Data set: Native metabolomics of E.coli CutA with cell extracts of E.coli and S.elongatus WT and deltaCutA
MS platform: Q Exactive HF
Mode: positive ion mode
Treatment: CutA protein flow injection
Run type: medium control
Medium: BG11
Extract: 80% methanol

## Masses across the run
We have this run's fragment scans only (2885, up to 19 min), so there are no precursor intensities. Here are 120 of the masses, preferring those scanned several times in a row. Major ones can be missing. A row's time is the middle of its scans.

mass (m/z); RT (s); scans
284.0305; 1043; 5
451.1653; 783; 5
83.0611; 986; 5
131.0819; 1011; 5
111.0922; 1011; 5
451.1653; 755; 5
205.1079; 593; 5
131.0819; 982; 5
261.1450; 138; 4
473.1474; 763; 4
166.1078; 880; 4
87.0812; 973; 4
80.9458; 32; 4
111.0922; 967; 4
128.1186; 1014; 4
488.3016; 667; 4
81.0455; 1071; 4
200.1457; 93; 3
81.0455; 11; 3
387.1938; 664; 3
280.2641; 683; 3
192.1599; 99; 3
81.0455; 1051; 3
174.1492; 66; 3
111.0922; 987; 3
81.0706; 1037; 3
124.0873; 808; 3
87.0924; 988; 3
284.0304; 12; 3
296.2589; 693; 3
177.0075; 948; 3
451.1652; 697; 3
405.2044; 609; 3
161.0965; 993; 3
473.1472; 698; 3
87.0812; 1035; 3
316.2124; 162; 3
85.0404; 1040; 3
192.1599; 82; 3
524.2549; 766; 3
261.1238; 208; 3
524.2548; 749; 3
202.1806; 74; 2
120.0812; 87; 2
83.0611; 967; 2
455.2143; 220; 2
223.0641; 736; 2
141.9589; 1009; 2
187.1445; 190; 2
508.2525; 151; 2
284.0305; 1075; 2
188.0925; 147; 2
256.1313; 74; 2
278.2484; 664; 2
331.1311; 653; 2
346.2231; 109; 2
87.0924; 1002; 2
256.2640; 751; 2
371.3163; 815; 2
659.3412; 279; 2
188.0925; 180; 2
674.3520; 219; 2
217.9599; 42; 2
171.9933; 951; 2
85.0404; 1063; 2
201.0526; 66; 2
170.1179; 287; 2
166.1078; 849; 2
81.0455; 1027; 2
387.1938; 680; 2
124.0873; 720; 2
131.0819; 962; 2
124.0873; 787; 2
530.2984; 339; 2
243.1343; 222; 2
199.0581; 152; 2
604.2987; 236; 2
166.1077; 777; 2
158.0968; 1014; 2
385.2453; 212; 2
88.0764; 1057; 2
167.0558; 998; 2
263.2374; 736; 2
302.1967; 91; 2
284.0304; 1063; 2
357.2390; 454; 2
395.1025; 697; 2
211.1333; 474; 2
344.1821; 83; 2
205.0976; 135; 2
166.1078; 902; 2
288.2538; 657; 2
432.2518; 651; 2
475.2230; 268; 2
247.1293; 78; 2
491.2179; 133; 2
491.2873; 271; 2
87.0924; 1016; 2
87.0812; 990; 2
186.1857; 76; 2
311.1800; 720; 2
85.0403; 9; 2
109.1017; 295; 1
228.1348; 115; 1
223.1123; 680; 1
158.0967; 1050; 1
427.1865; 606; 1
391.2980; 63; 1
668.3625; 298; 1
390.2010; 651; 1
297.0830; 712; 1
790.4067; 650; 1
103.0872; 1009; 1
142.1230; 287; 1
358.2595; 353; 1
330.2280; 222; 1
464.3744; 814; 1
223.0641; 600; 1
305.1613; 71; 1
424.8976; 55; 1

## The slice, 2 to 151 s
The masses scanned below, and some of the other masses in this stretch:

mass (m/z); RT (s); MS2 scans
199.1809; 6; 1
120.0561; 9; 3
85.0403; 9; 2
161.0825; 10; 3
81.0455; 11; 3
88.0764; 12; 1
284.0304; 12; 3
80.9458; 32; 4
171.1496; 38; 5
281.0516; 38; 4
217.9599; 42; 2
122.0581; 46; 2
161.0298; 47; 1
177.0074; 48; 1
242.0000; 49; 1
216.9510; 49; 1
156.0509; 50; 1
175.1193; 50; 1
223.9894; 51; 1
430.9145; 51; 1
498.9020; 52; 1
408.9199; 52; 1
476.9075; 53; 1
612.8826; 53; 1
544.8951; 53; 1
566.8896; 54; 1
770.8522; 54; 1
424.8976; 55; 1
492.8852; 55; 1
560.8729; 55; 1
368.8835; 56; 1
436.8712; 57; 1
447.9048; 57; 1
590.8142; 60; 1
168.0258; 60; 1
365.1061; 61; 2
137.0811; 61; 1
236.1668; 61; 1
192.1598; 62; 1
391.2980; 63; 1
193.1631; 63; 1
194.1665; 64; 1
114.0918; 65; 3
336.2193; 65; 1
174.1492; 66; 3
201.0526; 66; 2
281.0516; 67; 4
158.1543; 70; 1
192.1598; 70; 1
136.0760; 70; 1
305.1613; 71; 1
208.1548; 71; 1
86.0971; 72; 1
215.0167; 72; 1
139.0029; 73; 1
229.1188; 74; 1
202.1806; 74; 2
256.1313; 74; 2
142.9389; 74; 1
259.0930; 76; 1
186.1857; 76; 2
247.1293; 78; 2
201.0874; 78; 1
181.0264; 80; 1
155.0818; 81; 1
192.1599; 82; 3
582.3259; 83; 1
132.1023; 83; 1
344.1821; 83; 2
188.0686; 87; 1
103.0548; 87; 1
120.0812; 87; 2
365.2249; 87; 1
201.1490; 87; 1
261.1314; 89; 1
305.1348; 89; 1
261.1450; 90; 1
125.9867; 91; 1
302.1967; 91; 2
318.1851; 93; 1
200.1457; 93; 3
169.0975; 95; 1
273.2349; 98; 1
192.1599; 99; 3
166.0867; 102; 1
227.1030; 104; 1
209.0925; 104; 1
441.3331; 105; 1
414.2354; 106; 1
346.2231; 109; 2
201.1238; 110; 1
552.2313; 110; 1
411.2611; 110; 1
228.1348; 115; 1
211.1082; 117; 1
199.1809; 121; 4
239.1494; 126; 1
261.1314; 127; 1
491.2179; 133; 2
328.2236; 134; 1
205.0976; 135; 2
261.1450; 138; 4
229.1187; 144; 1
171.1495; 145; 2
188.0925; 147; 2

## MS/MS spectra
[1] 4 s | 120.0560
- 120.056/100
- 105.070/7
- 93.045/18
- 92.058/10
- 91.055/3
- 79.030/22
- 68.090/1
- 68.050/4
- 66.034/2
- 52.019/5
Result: The ion is C6H6N3+.
Fragment ions: 52.019 C3H2N+ (loss of C3H4N2) | 66.034 C4H4N+ (loss of C2H2N2) | 79.030 C4H3N2+ (loss of C2H3N) | 93.045 C5H5N2+ (loss of HCN) | 120.056 C6H6N3+ precursor

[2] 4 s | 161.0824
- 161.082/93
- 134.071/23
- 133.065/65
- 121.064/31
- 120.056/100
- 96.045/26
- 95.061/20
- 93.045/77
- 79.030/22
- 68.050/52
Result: The ion is C8H9N4+.
Fragment ions: 68.050 C4H6N+ (loss of C4H3N3) | 79.030 C4H3N2+ (loss of C4H6N2) | 93.045 C5H5N2+ (loss of C3H4N2) | 95.061 C5H7N2+ (loss of C3H2N2) | 120.056 C6H6N3+ (loss of C2H3N) | 121.064 C6H7N3+• | 161.082 C8H9N4+ precursor

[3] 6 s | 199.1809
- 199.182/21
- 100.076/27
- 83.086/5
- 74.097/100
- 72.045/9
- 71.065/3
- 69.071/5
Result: Likely formula C11H22N2O ([M+H]+, ion C11H23N2O+). Class: Organic carbonic acids and derivatives.
Candidates for C11H22N2O [M+H]+, with the chance of each: 3-cyclohexyl-1,1-diethylurea, CCN(CC)C(=O)NC1CCCCC1 (0.20) | not listed (0.80)
Fragment ions: 69.071 C5H9+ (loss of C6H14N2O) | 72.045 C3H6NO+ (loss of C8H17N) | 74.097 C4H12N+ (loss of C7H11NO) | 83.086 C6H11+ (loss of C5H12N2O) | 100.076 C5H10NO+ (loss of C6H13N) | 199.182 C11H23N2O+ precursor

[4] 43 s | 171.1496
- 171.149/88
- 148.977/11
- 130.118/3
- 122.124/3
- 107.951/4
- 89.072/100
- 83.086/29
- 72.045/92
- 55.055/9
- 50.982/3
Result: Likely formula C9H18N2O ([M+H]+, ion C9H19N2O+).
Candidates for C9H18N2O [M+H]+, with the chance of each: 3-Cyclohexyl-1,1-dimethylurea, CN(C)C(=O)NC1CCCCC1 (0.28) | not listed (0.72)
Fragment ions: 55.055 C4H7+ (loss of C5H12N2O) | 72.045 C3H6NO+ (loss of C6H13N) | 83.086 C6H11+ (loss of C3H8N2O) | 89.072 C3H9N2O+ (loss of C6H10) | 171.149 C9H19N2O+ precursor

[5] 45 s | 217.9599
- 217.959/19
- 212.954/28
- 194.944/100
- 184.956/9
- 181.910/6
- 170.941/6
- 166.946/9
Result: Reads as inorganic or metal-containing ion.

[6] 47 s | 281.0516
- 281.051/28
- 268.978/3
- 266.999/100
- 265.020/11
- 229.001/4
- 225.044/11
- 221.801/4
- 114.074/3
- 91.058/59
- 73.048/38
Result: Reads as siloxane background ion.

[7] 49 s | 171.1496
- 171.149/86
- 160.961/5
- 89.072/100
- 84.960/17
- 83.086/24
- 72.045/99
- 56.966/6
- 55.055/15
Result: Likely formula C9H18N2O ([M+H]+, ion C9H19N2O+).
Candidates for C9H18N2O [M+H]+, with the chance of each: 3-Cyclohexyl-1,1-dimethylurea, CN(C)C(=O)NC1CCCCC1 (0.28) | not listed (0.72)
Fragment ions: 55.055 C4H7+ (loss of C5H12N2O) | 72.045 C3H6NO+ (loss of C6H13N) | 83.086 C6H11+ (loss of C3H8N2O) | 89.072 C3H9N2O+ (loss of C6H10) | 171.149 C9H19N2O+ precursor

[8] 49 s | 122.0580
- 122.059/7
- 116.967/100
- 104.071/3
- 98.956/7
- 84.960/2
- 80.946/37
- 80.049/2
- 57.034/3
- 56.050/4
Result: Reads as inorganic or metal-containing ion.

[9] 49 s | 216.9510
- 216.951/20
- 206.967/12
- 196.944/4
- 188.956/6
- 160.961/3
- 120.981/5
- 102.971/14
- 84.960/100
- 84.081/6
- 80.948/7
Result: Reads as inorganic or metal-containing ion.

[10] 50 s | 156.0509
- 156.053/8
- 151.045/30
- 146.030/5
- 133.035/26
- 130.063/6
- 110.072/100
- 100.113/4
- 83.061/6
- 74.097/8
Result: Reads as magnesium adduct ion (MgC5H10NO3+).

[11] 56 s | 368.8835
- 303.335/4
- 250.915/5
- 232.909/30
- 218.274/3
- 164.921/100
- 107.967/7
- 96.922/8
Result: Reads as inorganic or metal-containing ion.

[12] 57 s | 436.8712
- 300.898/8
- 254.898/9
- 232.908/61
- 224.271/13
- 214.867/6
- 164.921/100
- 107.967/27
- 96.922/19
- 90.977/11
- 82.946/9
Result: Reads as inorganic or metal-containing ion.

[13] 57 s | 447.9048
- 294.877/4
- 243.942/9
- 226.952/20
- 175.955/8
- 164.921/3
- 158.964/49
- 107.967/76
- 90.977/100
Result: Reads as inorganic or metal-containing ion.

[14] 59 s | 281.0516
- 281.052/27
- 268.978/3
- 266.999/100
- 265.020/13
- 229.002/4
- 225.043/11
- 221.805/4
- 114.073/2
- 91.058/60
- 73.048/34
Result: Reads as siloxane background ion.

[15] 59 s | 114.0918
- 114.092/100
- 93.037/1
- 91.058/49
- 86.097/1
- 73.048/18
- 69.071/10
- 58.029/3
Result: The ion is C6H12NO+. Possibly formed in the source.

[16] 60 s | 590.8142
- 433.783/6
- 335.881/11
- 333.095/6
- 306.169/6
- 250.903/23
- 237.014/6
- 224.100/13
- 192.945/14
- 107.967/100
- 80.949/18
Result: Reads as inorganic or metal-containing ion.

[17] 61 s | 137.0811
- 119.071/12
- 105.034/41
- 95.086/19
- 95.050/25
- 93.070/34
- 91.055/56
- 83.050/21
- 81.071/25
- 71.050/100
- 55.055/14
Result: The ion is C5H13O4+. Possibly formed in the source. Much of the strong signal is not assigned to this ion.

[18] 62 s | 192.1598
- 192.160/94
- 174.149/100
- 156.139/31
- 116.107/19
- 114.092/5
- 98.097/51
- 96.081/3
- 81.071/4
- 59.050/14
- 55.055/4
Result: Triisopropanolamine, C9H21NO3, [M+H]+, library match (level 2). SMILES CC(O)CN(CC(C)O)CC(C)O.
Fragment ions: 59.050 C3H7O+ (loss of C6H15NO2) | 81.071 C6H9+ | 96.081 C6H10N+ | 98.097 C6H12N+ | 114.092 C6H12NO+ | 116.107 C6H14NO+ (loss of C3H8O2) | 156.139 C9H18NO+ (loss of 2 H2O) | 174.149 C9H20NO2+ (loss of H2O) | 192.160 C9H22NO3+ precursor

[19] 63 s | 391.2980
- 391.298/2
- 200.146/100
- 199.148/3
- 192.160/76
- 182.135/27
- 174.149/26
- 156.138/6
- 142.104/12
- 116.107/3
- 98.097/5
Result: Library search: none. No confident formula. Small ions: 174.149 C9H20NO2+, 98.097 C6H12N+.

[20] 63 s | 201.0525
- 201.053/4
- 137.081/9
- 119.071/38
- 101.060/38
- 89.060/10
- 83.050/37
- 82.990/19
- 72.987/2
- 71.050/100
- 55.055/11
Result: [M+H]+ of C5H13O6P, probably OCC(CO)(CO)COP(O)O.
Candidates for C5H13O6P [M+H]+, with the chance of each: OCC(CO)(CO)COP(O)O (0.72) | not listed (0.28)
Fragment ions: 55.055 C4H7+ | 71.050 C4H7O+ | 82.990 H4O3P+ (loss of C5H10O3) | 83.050 C5H7O+ | 89.060 C4H9O2+ (loss of CH5O4P) | 101.060 C5H9O2+ | 119.071 C5H11O3+ (loss of H3O3P) | 201.053 C5H14O6P+ precursor

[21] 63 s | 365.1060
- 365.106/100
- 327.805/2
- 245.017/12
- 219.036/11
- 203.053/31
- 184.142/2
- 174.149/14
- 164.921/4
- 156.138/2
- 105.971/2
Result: Likely formula C12H22O11 ([M+Na]+, ion C12H22NaO11+). Class: Organooxygen compounds.
Fragment ions: 203.053 C6H12NaO6+ (loss of C6H10O5) | 365.106 C12H22NaO11+ precursor

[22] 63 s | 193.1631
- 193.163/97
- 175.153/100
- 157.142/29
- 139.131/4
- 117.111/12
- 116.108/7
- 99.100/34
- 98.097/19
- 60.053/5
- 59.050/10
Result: The ion is C9H22NO3+. The selected precursor is its M+1 isotope peak.

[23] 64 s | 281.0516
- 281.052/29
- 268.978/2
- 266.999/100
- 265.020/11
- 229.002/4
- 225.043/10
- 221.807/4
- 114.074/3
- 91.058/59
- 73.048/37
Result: Reads as siloxane background ion.

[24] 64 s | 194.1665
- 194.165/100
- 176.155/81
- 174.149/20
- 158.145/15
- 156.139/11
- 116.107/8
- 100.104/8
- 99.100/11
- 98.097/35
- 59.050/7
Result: The ion is C9H22NO3+. The selected precursor is its M+2 isotope peak.

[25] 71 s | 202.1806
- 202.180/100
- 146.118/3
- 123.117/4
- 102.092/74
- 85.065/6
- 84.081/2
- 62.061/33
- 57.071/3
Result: [M+H]+ of 4-Hydroxy-1-(2-hydroxyethyl)-2,2,6,6-tetramethylpiperidine (C11H23NO2); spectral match. CC1(C)CC(O)CC(C)(C)N1CCO.
Fragment ions: 62.061 C2H8NO+ (loss of C9H16O) | 84.081 C5H10N+ tetrahydropyridinium (piperidine type) | 85.065 C5H9O+ (loss of C6H15NO) | 102.092 C5H12NO+ (loss of C6H12O) | 123.117 C9H15+ | 146.118 C7H16NO2+ (loss of C4H8) | 202.180 C11H24NO2+ precursor

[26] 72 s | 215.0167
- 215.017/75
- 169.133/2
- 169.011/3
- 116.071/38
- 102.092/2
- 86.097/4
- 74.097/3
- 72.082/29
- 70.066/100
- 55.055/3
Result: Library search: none. No confident formula.

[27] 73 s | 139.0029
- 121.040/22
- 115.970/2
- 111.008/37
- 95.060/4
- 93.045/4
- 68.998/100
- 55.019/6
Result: Ion formula probably C6H3O4+.
Fragment ions: 55.019 C3H3O+ (loss of C3O3) | 68.998 C3HO2+ (loss of C3H2O2) | 111.008 C5H3O3+ (loss of CO)

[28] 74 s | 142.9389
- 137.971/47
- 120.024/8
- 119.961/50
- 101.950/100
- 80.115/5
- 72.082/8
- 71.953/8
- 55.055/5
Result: Reads as inorganic or metal-containing ion.

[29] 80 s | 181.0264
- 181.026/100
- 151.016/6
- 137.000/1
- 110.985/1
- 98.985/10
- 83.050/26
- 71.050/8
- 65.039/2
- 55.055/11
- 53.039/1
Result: Likely formula C5H9O5P ([M+H]+, ion C5H10O5P+).
Candidates for C5H9O5P [M+H]+, with the chance of each: O=P12OCC(CO)(CO1)CO2 (0.31) | O=P1(O)OCC2(COC2)CO1 (in silico) (0.06) | not listed (0.63)
Fragment ions: 55.055 C4H7+ (loss of CH3O5P) | 65.039 C5H5+ | 71.050 C4H7O+ (loss of CH3O4P) | 83.050 C5H7O+ (loss of H3PO4) | 98.985 H4O4P+ (loss of C5H6O) | 151.016 C4H8O4P+ (loss of CH2O) | 181.026 C5H10O5P+ precursor

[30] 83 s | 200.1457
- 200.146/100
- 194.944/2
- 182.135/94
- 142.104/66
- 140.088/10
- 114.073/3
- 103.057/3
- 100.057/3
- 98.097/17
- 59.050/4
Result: Putatively Triisopropanolamine borate (C9H18BNO3, [M+H]+): CC1CN2CC(C)OB(O1)OC(C)C2

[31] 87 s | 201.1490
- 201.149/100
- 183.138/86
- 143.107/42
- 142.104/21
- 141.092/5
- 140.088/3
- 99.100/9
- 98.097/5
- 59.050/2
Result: Ion formula probably C11H21O3+.
Fragment ions: 141.092 C8H13O2+ (loss of C3H8O) | 143.107 C8H15O2+ (loss of C3H6O) | 183.138 C11H19O2+ (loss of H2O) | 201.149 C11H21O3+ precursor

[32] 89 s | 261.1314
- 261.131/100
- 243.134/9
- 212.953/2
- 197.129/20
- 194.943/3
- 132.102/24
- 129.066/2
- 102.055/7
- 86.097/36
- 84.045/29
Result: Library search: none. No confident formula. Small ions: 132.102 C6H14NO2+, 129.066 C5H9N2O2+, 102.055 C4H8NO2+, 86.097 C5H12N+, 84.045 C4H6NO+.

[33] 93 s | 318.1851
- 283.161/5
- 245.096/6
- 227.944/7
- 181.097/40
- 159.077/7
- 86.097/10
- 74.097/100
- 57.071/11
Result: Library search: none. Tentative formulas, best first: C14H28N3O3S+, score 0.63. Top candidate: [M+H]+ of C14H27N3O3S. Under C14H28N3O3S+: fragments: 245.096 C10H17N2O3S+, 181.097 C9H13N2O2+, 159.077 C6H11N2O3+, 86.097 C5H12N+, 74.097 C4H12N+, 57.071 C4H9+.

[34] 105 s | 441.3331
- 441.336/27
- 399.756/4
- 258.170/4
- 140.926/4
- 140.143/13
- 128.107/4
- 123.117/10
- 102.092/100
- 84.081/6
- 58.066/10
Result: Likely formula C24H44N2O5 ([M+H]+, ion C24H45N2O5+). Class: Piperidines.
Candidates for C24H44N2O5 [M+H]+, with the chance of each: CC1(C)CC(OC(=O)CCC(=O)OC2CC(C)(C)N(CCO)C(C)(C)C2)CC(C)(C)N1 (in silico) (0.16) | not listed (0.84)
Fragment ions: 58.066 C3H8N+ | 84.081 C5H10N+ | 102.092 C5H12NO+ | 123.117 C9H15+ | 140.143 C9H18N+ | 441.336 C24H45N2O5+ precursor

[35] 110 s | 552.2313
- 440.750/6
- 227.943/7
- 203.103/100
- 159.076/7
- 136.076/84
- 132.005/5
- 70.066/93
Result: Tentatively CC(NC(=O)C(N)CC(=O)O)C(=O)NC(Cc1ccc(O)cc1)C(=O)N1CCCC1C(=O)NC(CO)C(=O)O or a related isomer (C24H33N5O10, [M+H]+). Class: Polypeptides.
Candidates for C24H33N5O10 [M+H]+, with the chance of each: CC(NC(=O)C(N)CC(=O)O)C(=O)NC(Cc1ccc(O)cc1)C(=O)N1CCCC1C(=O)NC(CO)C(=O)O (0.24) | NCC(=O)NC(CCC(=O)O)C(=O)NC(Cc1ccc(O)cc1)C(=O)N1CCCC1C(=O)NC(CO)C(=O)O (in silico) (0.03) | not listed (0.73)
Fragment ions: 70.066 C4H8N+ | 136.076 C8H10NO+ | 159.076 C6H11N2O3+ | 203.103 C8H15N2O4+

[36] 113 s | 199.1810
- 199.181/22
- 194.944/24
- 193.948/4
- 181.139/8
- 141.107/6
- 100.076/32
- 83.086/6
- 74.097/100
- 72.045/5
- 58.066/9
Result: Likely formula C11H22N2O ([M+H]+, ion C11H23N2O+). Class: Organic carbonic acids and derivatives.
Candidates for C11H22N2O [M+H]+, with the chance of each: 3-cyclohexyl-1,1-diethylurea, CCN(CC)C(=O)NC1CCCCC1 (0.20) | not listed (0.80)
Fragment ions: 58.066 C3H8N+ (loss of C8H15NO) | 72.045 C3H6NO+ (loss of C8H17N) | 74.097 C4H12N+ (loss of C7H11NO) | 83.086 C6H11+ (loss of C5H12N2O) | 100.076 C5H10NO+ (loss of C6H13N) | 199.181 C11H23N2O+ precursor

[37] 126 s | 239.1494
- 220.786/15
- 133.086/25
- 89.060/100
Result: Tentatively pentaethylene glycol, OCCOCCOCCOCCOCCO (C10H22O6, [M+H]+).
Candidates for C10H22O6 [M+H]+, with the chance of each: pentaethylene glycol, OCCOCCOCCOCCOCCO (0.50) | COCC(O)COCCOCCOCCO (0.04) | not listed (0.46)
Fragment ions: 89.060 C4H9O2+ (loss of C6H14O4) | 133.086 C6H13O3+ (loss of C4H10O3)

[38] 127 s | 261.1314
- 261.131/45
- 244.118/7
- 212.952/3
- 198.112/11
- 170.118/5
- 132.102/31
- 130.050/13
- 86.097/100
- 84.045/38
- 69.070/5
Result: Elutes with scan 37, and the two masses fit one molecule, C10H22O6, as [M+H]+ there and [M+Na]+ here. Without that clue: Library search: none. No confident formula. Small ions: 170.118 C9H16NO2+, 132.102 C6H14NO2+, 86.097 C5H12N+, 84.045 C4H6NO+.

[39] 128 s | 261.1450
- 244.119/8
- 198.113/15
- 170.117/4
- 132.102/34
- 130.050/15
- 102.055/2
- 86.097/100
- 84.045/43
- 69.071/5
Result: C11H20N2O5, seen as [M+H]+. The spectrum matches gamma-Glutamylleucine, CC(C)CC(NC(=O)CCC(N)C(=O)O)C(=O)O (MSI level 2). Stereochemistry is not determined. Belongs to Organic acids and derivatives > Carboxylic acids and derivatives.
Fragment ions: 84.045 C4H6NO+ (loss of C7H15NO4) | 86.097 C5H12N+ (loss of C6H9NO5) | 102.055 C4H8NO2+ (loss of C7H13NO3) | 130.050 C5H8NO3+ (loss of C6H13NO2) | 132.102 C6H14NO2+ (loss of C5H7NO3) | 170.117 C9H16NO2+ (loss of C2H5NO3) | 198.113 C10H16NO3+ (loss of CH5NO2) | 244.119 C11H18NO5+ (loss of NH3)

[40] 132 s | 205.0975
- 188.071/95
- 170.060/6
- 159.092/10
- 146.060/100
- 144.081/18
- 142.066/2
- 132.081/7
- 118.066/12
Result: [M+H]+ of Tryptophan (C11H12N2O2); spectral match. NC(Cc1c[nH]c2ccccc12)C(=O)O Alternative with the same formula: O=C(O)CNCc1c[nH]c2ccccc12. Class: Organoheterocyclic compounds / Indoles and derivatives.
Fragment ions: 118.066 C8H8N+ (loss of C3H5NO2) | 132.081 C9H10N+ (loss of C2H3NO2) | 142.066 C10H8N+ (loss of CH5NO2) | 144.081 C10H10N+ (loss of CH3NO2) | 146.060 C9H8NO+ (loss of C2H5NO) | 159.092 C10H11N2+ (loss of CH2O2) | 170.060 C11H8NO+ (loss of H2O + NH3) | 188.071 C11H10NO2+ (loss of NH3)

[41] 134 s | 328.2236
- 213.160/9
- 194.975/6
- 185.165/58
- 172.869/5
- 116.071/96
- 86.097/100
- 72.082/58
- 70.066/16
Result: Likely formula C16H29N3O4 ([M+H]+, ion C16H30N3O4+). Class: Carboxylic acids and derivatives.
Candidates for C16H29N3O4 [M+H]+, with the chance of each: Ile-Val-Pro, CCC(C)C(N)C(=O)NC(C(=O)N1CCCC1C(=O)O)C(C)C (0.10) | Val-Ile-Pro, CCC(C)C(NC(=O)C(N)C(C)C)C(=O)N1CCCC1C(=O)O (0.08) | Leu-Val-Pro, CC(C)CC(N)C(=O)NC(C(=O)N1CCCC1C(=O)O)C(C)C (0.06) | Val-Leu-Pro, CC(C)CC(NC(=O)C(N)C(C)C)C(=O)N1CCCC1C(=O)O (0.04) | not listed (0.72)
Fragment ions: 70.066 C4H8N+ | 72.082 C4H10N+ | 86.097 C5H12N+ | 116.071 C5H10NO2+ | 185.165 C10H21N2O+ (loss of C6H9NO3) | 213.160 C11H21N2O2+ (loss of C5H9NO2)

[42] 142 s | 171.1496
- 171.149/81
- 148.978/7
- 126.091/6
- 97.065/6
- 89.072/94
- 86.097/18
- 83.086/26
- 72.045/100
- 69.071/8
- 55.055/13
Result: Likely formula C9H18N2O ([M+H]+, ion C9H19N2O+).
Candidates for C9H18N2O [M+H]+, with the chance of each: 3-Cyclohexyl-1,1-dimethylurea, CN(C)C(=O)NC1CCCCC1 (0.38) | not listed (0.62)
Fragment ions: 55.055 C4H7+ (loss of C5H12N2O) | 69.071 C5H9+ (loss of C4H10N2O) | 72.045 C3H6NO+ (loss of C6H13N) | 83.086 C6H11+ (loss of C3H8N2O) | 86.097 C5H12N+ (loss of C4H7NO) | 89.072 C3H9N2O+ (loss of C6H10) | 97.065 C6H9O+ (loss of C3H10N2) | 126.091 C7H12NO+ (loss of C2H7N) | 171.149 C9H19N2O+ precursor

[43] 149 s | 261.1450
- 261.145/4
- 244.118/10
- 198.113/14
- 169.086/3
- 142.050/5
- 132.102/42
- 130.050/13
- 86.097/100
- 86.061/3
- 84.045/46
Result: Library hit: gamma-Glutamylleucine; C11H20N2O5; [M+H]+; CC(C)CC(NC(=O)CCC(N)C(=O)O)C(=O)O. No standard was run, so an isomer is possible. (Organic acids and derivatives > Carboxylic acids and derivatives).
Fragment ions: 84.045 C4H6NO+ (loss of C7H15NO4) | 86.061 C4H8NO+ (loss of C7H13NO4) | 86.097 C5H12N+ (loss of C6H9NO5) | 130.050 C5H8NO3+ (loss of C6H13NO2) | 132.102 C6H14NO2+ (loss of C5H7NO3) | 142.050 C6H8NO3+ (loss of C5H13NO2) | 169.086 C9H13O3+ (loss of C2H8N2O2) | 198.113 C10H16NO3+ (loss of CH5NO2) | 244.118 C11H18NO5+ (loss of NH3) | 261.145 C11H21N2O5+ precursor

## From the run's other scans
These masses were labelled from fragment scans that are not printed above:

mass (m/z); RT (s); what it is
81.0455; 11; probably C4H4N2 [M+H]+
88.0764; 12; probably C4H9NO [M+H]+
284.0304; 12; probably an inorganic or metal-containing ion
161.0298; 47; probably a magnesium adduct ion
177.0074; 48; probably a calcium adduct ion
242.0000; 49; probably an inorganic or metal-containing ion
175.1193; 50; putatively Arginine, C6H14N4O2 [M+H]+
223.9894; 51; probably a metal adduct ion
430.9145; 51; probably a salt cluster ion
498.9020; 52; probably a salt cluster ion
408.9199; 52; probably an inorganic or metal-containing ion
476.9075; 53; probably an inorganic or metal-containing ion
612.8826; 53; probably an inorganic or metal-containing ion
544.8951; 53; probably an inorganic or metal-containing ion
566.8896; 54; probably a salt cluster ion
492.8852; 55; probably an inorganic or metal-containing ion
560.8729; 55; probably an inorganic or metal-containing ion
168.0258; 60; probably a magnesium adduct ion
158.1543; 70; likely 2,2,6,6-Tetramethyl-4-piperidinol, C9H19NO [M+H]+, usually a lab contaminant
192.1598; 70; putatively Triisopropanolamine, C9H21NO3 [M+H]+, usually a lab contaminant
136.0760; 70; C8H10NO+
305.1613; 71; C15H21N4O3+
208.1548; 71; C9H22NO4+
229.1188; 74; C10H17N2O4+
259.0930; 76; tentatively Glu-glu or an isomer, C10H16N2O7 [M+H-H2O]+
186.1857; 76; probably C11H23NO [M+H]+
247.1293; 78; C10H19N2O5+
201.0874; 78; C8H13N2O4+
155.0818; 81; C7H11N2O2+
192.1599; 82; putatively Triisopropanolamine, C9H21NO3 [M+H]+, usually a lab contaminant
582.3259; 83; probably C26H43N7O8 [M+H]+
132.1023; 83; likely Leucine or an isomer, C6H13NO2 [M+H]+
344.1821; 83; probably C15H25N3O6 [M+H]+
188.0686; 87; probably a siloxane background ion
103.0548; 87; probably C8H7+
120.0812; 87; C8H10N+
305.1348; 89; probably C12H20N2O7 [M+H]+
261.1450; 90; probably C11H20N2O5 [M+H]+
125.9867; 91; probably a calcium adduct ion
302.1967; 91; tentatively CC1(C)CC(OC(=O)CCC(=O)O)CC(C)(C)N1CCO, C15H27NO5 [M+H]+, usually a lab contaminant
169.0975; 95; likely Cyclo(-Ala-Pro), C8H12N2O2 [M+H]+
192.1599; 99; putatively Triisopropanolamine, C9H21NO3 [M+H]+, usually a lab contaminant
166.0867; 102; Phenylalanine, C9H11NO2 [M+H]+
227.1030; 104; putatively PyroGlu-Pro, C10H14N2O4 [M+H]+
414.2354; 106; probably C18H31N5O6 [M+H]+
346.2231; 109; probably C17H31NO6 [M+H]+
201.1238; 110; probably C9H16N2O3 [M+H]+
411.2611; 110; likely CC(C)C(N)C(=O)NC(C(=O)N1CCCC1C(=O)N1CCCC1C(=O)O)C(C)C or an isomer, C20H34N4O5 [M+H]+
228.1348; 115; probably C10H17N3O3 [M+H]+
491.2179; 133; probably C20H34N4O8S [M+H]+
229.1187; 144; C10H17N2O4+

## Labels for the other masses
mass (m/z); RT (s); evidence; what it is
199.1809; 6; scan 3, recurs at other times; probably C11H22N2O [M+H]+ (perhaps background, or a peak's tail)
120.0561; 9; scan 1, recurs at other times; C6H6N3+ (perhaps background, or a peak's tail)
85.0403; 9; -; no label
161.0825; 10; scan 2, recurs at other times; C8H9N4+ (perhaps background, or a peak's tail)
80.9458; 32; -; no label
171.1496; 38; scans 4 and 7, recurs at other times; probably C9H18N2O [M+H]+ (perhaps background, or a peak's tail)
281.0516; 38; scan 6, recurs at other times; probably a siloxane background ion (perhaps background, or a peak's tail)
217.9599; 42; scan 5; probably an inorganic or metal-containing ion
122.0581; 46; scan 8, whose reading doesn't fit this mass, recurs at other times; no label (perhaps background, or a peak's tail)
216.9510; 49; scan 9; probably an inorganic or metal-containing ion
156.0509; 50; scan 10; probably a magnesium adduct ion
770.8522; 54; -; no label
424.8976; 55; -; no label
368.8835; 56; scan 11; probably an inorganic or metal-containing ion
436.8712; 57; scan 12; probably an inorganic or metal-containing ion
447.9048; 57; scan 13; probably an inorganic or metal-containing ion
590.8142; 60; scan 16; probably an inorganic or metal-containing ion
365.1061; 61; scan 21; probably C12H22O11 [M+Na]+
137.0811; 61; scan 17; probably C5H13O4+ (the spectrum may be mixed)
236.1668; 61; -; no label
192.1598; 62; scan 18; putatively Triisopropanolamine, C9H21NO3 [M+H]+, usually a lab contaminant
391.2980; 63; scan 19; no label
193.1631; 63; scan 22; perhaps an isotope peak of C9H22NO3+
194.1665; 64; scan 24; perhaps an isotope peak of C9H22NO3+
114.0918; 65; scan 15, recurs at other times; probably C6H12NO+ (perhaps background, or a peak's tail)
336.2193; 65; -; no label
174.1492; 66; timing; probably [M+H-H2O]+ of the molecule that gives 192.1598 (putatively Triisopropanolamine), usually a lab contaminant
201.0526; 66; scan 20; likely OCC(CO)(CO)COP(O)O, C5H13O6P [M+H]+, usually a lab contaminant
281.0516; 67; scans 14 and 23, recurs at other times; probably a siloxane background ion (perhaps background, or a peak's tail)
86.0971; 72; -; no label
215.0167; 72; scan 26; no label
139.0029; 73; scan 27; tentatively C6H3O4+
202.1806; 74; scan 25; putatively 4-Hydroxy-1-(2-hydroxyethyl)-2,2,6,6-tetramethylpiperidine, C11H23NO2 [M+H]+, usually a lab contaminant
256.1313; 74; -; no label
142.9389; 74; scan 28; probably an inorganic or metal-containing ion
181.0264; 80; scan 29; probably C5H9O5P [M+H]+
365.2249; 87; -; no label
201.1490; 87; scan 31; tentatively C11H21O3+
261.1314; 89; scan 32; no label
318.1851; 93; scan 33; no label
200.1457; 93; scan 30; putatively Triisopropanolamine borate, C9H18BNO3 [M+H]+, usually a lab contaminant
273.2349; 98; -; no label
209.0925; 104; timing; probably [M+H-H2O]+ of the molecule that gives 227.1030 (putatively PyroGlu-Pro)
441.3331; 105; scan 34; probably C24H44N2O5 [M+H]+
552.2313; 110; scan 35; tentatively CC(NC(=O)C(N)CC(=O)O)C(=O)NC(Cc1ccc(O)cc1)C(=O)N1CCCC1C(=O)NC(CO)C(=O)O or an isomer, C24H33N5O10 [M+H]+
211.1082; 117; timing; probably [M+H-NH3]+ of the molecule that gives 228.1348 (C10H17N3O3)
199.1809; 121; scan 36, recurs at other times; probably C11H22N2O [M+H]+ (perhaps background, or a peak's tail)
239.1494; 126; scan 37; tentatively pentaethylene glycol, C10H22O6 [M+H]+, usually a lab contaminant
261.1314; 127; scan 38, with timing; probably [M+Na]+ of the molecule that gives 239.1494 (tentatively pentaethylene glycol), usually a lab contaminant
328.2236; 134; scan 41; probably C16H29N3O4 [M+H]+
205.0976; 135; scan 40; putatively Tryptophan or an isomer, C11H12N2O2 [M+H]+
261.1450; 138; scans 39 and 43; putatively gamma-Glutamylleucine or an isomer, C11H20N2O5 [M+H]+
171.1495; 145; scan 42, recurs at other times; probably C9H18N2O [M+H]+ (perhaps background, or a peak's tail)
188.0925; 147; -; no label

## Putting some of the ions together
- At 62 s, 2 masses probably come from one molecule, putatively Triisopropanolamine (C9H21NO3), usually a lab contaminant: 192.1598 [M+H]+ and 174.1492 [M+H-H2O]+.
- At 104 s, 2 masses probably come from one molecule, putatively PyroGlu-Pro (C10H14N2O4): 227.1030 [M+H]+ and 209.0925 [M+H-H2O]+.
- At 115 s, 2 masses probably come from one molecule, C10H17N3O3: 228.1348 [M+H]+ and 211.1082 [M+H-NH3]+.
- At 126 s, 2 masses probably come from one molecule, tentatively pentaethylene glycol (C10H22O6), usually a lab contaminant: 239.1494 [M+H]+ and 261.1314 [M+Na]+.